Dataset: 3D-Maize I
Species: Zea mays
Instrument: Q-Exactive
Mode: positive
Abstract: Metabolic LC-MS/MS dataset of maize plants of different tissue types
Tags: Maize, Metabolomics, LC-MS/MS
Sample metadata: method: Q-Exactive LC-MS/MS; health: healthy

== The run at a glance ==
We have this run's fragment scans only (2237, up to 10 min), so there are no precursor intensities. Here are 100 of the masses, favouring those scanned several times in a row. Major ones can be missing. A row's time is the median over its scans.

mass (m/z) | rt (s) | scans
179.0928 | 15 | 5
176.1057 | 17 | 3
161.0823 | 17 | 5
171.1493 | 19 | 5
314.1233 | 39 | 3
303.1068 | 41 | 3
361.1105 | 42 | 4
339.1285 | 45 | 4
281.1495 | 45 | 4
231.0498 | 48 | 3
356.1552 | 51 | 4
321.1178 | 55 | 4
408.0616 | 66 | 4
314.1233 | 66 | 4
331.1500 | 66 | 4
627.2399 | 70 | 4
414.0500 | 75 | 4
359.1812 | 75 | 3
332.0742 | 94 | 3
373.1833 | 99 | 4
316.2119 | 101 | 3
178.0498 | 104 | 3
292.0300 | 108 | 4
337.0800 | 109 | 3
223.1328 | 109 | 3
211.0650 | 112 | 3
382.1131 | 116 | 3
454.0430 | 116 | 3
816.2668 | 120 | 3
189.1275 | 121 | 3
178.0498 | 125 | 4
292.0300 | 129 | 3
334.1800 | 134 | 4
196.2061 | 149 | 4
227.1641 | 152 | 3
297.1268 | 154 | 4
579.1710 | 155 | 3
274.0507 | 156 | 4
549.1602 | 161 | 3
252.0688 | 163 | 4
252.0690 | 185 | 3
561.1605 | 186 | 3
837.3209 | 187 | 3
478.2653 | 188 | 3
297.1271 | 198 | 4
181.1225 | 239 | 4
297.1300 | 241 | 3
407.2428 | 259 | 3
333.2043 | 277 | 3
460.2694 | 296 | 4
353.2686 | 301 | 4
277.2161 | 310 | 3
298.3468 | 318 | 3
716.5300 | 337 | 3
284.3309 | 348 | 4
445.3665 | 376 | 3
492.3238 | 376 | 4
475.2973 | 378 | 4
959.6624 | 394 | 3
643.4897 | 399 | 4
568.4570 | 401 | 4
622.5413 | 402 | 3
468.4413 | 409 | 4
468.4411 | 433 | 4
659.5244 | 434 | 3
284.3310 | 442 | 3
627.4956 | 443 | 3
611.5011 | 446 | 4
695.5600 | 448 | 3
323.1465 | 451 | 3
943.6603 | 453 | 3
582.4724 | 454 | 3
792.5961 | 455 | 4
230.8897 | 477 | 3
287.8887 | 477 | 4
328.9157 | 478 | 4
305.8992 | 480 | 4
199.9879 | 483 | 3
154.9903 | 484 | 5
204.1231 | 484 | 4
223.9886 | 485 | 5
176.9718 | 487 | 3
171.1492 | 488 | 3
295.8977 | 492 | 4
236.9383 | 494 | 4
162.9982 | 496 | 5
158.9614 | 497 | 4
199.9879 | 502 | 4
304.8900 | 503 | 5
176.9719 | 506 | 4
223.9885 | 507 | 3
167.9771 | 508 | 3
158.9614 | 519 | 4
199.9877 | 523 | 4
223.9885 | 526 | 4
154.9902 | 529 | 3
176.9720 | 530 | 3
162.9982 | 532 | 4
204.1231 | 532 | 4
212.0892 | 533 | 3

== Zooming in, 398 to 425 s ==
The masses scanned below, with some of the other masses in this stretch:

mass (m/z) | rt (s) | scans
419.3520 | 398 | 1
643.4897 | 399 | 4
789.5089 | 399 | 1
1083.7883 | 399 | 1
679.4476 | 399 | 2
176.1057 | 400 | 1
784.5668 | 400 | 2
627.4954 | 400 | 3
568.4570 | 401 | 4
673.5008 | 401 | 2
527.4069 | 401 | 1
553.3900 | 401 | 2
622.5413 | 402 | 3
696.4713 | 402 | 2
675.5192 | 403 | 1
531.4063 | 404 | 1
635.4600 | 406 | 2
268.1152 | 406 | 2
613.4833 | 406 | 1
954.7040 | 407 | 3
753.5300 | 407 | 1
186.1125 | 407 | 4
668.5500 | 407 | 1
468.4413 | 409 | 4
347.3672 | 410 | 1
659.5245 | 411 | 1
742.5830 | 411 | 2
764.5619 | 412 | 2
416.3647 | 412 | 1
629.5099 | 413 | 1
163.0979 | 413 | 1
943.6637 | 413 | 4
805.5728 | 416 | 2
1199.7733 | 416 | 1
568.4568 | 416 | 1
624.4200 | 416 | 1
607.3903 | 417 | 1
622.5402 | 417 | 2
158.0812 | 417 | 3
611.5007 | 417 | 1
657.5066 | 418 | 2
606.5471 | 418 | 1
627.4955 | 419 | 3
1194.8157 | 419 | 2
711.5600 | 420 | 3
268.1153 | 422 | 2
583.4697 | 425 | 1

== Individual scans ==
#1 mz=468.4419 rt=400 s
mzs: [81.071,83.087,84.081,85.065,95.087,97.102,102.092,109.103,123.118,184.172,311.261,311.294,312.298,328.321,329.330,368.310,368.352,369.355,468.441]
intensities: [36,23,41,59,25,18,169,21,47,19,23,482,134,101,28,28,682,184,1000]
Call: Tentatively CCCCCCCCCCCCCCCCCC(=O)OCCN1C(C)(C)CC(O)CC1(C)C or a related isomer (C29H57NO3, [M+H]+).
Fragment ions:
468.441 = C29H58NO3+ precursor
368.352 = C23H46NO2+
328.321 = C20H42NO2+
311.294 = C20H39O2+
102.092 = C5H12NO+
85.065 = C5H9O+
84.081 = C5H10N+
81.071 = C6H9+

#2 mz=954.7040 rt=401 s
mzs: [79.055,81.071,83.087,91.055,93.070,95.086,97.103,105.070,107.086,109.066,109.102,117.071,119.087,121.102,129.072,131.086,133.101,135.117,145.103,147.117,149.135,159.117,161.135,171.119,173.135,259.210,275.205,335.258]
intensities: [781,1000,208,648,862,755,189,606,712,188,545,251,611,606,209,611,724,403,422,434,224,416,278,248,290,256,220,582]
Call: Low-mass fragments fit 159.117 C12H15+, 147.117 C11H15+, 135.117 C10H15+, 133.101 C10H13+, 131.086 C10H11+, 109.102 C8H13+, 107.086 C8H11+, 105.070 C8H9+, 95.086 C7H11+, 93.070 C7H9+, 91.055 C7H7+, 81.071 C6H9+, 79.055 C6H7+.

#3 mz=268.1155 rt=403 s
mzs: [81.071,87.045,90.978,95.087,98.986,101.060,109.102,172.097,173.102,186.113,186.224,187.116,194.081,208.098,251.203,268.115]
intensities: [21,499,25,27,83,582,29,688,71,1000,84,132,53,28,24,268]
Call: Likely formula C11H19NO5 ([M+Na]+, ion C11H19NNaO5+). Likely class: Carboxylic acids and derivatives. This ion alone may not settle the call.
Fragment ions:
268.115 = C11H19NNaO5+ precursor
194.081 = C10H12NO3+
186.113 = C9H16NO3+ (C2H3NaO2 lost)
172.097 = C8H14NO3+ (C3H5NaO2 lost)
101.060 = C5H9O2+
87.045 = C4H7O2+

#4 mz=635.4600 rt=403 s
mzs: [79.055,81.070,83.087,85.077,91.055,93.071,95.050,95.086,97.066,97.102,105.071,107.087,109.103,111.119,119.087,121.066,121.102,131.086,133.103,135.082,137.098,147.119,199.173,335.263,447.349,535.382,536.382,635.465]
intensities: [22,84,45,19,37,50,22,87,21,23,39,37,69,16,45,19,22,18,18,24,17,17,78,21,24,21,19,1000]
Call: Low-mass fragments fit 131.086 C10H11+, 121.066 C8H9O+, 107.087 C8H11+, 97.066 C6H9O+, 95.086 C7H11+, 95.050 C6H7O+, 91.055 C7H7+, 85.077 C4H9N2+, 81.070 C6H9+.

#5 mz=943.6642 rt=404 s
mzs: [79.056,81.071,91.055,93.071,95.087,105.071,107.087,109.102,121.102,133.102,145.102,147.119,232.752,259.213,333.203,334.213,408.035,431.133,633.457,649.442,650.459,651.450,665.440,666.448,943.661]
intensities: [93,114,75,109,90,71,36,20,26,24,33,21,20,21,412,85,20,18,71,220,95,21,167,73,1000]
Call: Low-mass fragments fit 145.102 C11H13+, 133.102 C10H13+, 107.087 C8H11+, 105.071 C8H9+.

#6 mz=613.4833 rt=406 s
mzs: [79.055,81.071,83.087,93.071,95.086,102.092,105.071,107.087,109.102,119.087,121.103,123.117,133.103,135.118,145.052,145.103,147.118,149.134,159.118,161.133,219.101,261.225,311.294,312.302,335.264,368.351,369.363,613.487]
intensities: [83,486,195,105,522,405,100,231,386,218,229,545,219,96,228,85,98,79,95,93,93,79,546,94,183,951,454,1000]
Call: The ion is C39H65O5+. A better scan would help confirm this.

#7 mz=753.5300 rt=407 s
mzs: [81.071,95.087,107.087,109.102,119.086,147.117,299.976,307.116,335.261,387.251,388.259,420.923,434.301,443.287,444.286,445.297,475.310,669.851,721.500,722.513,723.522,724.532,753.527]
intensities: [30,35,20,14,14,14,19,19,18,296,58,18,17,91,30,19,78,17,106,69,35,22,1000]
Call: Precursor loses CH2O to 723.522. Low-mass fragments fit 95.087 C7H11+, 81.071 C6H9+.

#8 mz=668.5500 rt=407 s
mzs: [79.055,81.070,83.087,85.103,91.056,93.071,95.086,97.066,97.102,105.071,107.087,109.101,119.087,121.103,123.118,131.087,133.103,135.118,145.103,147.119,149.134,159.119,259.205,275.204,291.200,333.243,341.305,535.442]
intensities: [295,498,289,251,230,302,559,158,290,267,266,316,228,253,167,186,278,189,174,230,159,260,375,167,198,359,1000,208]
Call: Low-mass fragments fit 109.101 C8H13+, 97.102 C7H13+, 97.066 C6H9O+, 95.086 C7H11+, 93.071 C7H9+, 81.070 C6H9+.

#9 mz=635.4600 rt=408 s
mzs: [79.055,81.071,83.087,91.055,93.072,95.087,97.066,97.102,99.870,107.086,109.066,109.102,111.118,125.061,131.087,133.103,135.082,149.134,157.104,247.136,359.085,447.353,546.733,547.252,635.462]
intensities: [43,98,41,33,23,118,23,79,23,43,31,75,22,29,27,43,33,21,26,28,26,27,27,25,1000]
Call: Low-mass fragments fit 131.087 C10H11+, 111.118 C8H15+, 109.102 C8H13+, 107.086 C8H11+, 97.102 C7H13+, 91.055 C7H7+, 79.055 C6H7+.

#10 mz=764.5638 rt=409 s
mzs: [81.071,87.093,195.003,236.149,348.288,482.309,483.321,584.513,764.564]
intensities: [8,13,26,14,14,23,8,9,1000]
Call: Tentative composition C42H79NNaO9+. A better scan would help confirm this.
Fragment ions:
764.564 = C42H79NNaO9+ precursor
483.321 = C26H45NO7+•
482.309 = C24H45NNaO7+
348.288 = C20H39NNaO2+
236.149 = C10H22NO5+
81.071 = C6H9+

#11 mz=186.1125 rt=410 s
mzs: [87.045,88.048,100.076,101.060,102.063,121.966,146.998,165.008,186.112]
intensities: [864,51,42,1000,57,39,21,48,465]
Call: The ion is C9H16NO3+.
Fragment ions:
186.112 = C9H16NO3+ precursor
101.060 = C5H9O2+ (C4H7NO lost)
100.076 = C5H10NO+ (C4H6O2 lost)
87.045 = C4H7O2+ (C5H9NO lost)

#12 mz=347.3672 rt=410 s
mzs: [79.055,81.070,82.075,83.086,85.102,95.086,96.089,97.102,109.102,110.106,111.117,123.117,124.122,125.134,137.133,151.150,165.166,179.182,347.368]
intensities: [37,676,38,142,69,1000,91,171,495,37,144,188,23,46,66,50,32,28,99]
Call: Tentative composition C25H47+.
Fragment ions:
347.368 = C25H47+ precursor
137.133 = C10H17+
111.117 = C8H15+
109.102 = C8H13+
97.102 = C7H13+
95.086 = C7H11+
85.102 = C6H13+
83.086 = C6H11+
81.070 = C6H9+

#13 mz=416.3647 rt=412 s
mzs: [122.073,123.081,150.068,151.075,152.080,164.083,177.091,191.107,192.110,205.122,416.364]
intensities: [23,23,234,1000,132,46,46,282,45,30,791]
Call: Ranked ion formulas (unconfirmed): C24H51NO2P+ 0.09.

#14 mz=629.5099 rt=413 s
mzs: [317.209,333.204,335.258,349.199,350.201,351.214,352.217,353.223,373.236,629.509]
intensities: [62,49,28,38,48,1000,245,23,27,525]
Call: Ranked ion formulas (unconfirmed): C35H69N2O7+ 0.36.

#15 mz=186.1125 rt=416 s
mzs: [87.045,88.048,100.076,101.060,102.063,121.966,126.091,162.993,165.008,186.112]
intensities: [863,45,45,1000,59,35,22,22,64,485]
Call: The ion is C9H16NO3+.
Fragment ions:
186.112 = C9H16NO3+ precursor
101.060 = C5H9O2+ (C4H7NO lost)
100.076 = C5H10NO+ (C4H6O2 lost)
87.045 = C4H7O2+ (C5H9NO lost)

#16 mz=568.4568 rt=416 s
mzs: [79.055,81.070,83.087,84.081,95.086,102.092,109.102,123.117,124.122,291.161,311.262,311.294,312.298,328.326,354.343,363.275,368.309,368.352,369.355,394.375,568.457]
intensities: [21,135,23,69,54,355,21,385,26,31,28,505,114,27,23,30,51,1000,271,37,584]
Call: Likely formula C33H61NO6 ([M+H]+, ion C33H62NO6+). Likely class: Fatty Acyls.
Fragment ions:
568.457 = C33H62NO6+ precursor
368.352 = C23H46NO2+
311.294 = C20H39O2+
102.092 = C5H12NO+
95.086 = C7H11+
84.081 = C5H10N+
81.070 = C6H9+
Candidates for C33H61NO6 [M+H]+, with the chance of each:
CCCCCCCCCCCCCCCCCC(=O)OCCN1C(C)(C)CC(OC(=O)CCC(=O)O)CC1(C)C (in silico) (0.22)
other (0.78)

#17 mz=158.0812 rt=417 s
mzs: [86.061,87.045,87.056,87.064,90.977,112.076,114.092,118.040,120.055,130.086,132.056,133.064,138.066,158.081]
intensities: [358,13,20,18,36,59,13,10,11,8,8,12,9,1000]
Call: The ion is C7H12NO3+.
Fragment ions:
158.081 = C7H12NO3+ precursor
112.076 = C6H10NO+ (CH2O2 lost)
86.061 = C4H8NO+ (C3H4O2 lost)

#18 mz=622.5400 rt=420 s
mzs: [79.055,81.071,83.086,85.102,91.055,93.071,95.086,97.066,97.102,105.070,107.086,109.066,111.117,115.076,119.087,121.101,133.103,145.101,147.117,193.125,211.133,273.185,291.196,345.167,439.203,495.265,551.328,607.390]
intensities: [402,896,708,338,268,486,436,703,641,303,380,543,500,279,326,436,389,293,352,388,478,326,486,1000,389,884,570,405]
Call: Tentative composition C38H72NO5+. A better scan would help confirm this.

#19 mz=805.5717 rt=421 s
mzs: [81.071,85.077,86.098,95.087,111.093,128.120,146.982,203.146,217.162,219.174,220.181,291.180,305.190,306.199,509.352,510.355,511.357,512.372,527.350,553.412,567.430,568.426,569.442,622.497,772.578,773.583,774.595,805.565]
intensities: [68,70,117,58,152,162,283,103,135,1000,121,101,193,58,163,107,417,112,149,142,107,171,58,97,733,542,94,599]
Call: Low-mass fragments fit 85.077 C4H9N2+, 81.071 C6H9+.

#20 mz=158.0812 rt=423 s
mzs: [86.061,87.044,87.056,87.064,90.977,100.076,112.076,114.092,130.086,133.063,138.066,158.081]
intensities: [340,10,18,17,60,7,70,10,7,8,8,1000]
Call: The ion is C7H12NO3+.
Fragment ions:
158.081 = C7H12NO3+ precursor
112.076 = C6H10NO+ (CH2O2 lost)
86.061 = C4H8NO+ (C3H4O2 lost)

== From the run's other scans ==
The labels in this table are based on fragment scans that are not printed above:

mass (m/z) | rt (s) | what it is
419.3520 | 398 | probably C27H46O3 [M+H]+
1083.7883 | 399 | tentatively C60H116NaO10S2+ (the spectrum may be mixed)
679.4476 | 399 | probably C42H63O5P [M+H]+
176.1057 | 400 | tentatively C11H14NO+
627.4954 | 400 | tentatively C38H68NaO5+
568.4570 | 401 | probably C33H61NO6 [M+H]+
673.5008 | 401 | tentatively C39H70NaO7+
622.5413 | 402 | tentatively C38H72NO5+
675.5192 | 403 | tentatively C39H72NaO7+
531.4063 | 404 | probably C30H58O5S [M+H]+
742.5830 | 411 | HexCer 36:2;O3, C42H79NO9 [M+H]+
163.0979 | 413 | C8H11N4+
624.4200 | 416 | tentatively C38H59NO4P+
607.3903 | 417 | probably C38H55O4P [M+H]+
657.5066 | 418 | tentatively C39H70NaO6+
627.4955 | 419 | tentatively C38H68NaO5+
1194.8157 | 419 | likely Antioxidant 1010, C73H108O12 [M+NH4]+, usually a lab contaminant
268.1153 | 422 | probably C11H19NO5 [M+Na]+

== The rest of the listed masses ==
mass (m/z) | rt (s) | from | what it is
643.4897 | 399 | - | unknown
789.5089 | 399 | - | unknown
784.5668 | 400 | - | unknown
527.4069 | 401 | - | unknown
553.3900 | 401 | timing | probably [M+Na]+ of the molecule that gives 531.4063 (C30H58O5S)
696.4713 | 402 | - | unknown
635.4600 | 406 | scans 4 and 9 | unknown
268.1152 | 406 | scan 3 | probably C11H19NO5 [M+Na]+
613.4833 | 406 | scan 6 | probably C39H65O5+
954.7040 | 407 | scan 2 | unknown
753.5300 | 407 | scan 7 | unknown
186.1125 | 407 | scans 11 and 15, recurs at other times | C9H16NO3+ (perhaps background, or a peak's tail)
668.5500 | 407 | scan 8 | unknown
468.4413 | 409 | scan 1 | tentatively CCCCCCCCCCCCCCCCCC(=O)OCCN1C(C)(C)CC(O)CC1(C)C or an isomer, C29H57NO3 [M+H]+, usually a lab contaminant
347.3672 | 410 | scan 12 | tentatively C25H47+
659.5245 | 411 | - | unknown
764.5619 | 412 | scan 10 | tentatively C42H79NNaO9+
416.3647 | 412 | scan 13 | unknown
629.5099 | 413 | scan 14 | unknown
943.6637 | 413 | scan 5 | unknown
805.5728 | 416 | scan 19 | unknown
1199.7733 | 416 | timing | probably [M+Na]+ of the molecule that gives 1194.8157 (likely Antioxidant 1010), usually a lab contaminant
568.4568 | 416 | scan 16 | probably C33H61NO6 [M+H]+
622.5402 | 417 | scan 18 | tentatively C38H72NO5+
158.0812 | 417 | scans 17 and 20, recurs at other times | C7H12NO3+ (perhaps background, or a peak's tail)
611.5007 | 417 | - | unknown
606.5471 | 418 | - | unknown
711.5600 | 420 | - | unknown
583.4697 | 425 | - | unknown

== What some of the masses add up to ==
- At 404 s, 2 masses probably come from one molecule, C30H58O5S: 531.4063 [M+H]+ and 553.3900 [M+Na]+.
- At 419 s, 2 masses probably come from one molecule, likely Antioxidant 1010 (C73H108O12), usually a lab contaminant: 1194.8157 [M+NH4]+ and 1199.7733 [M+Na]+.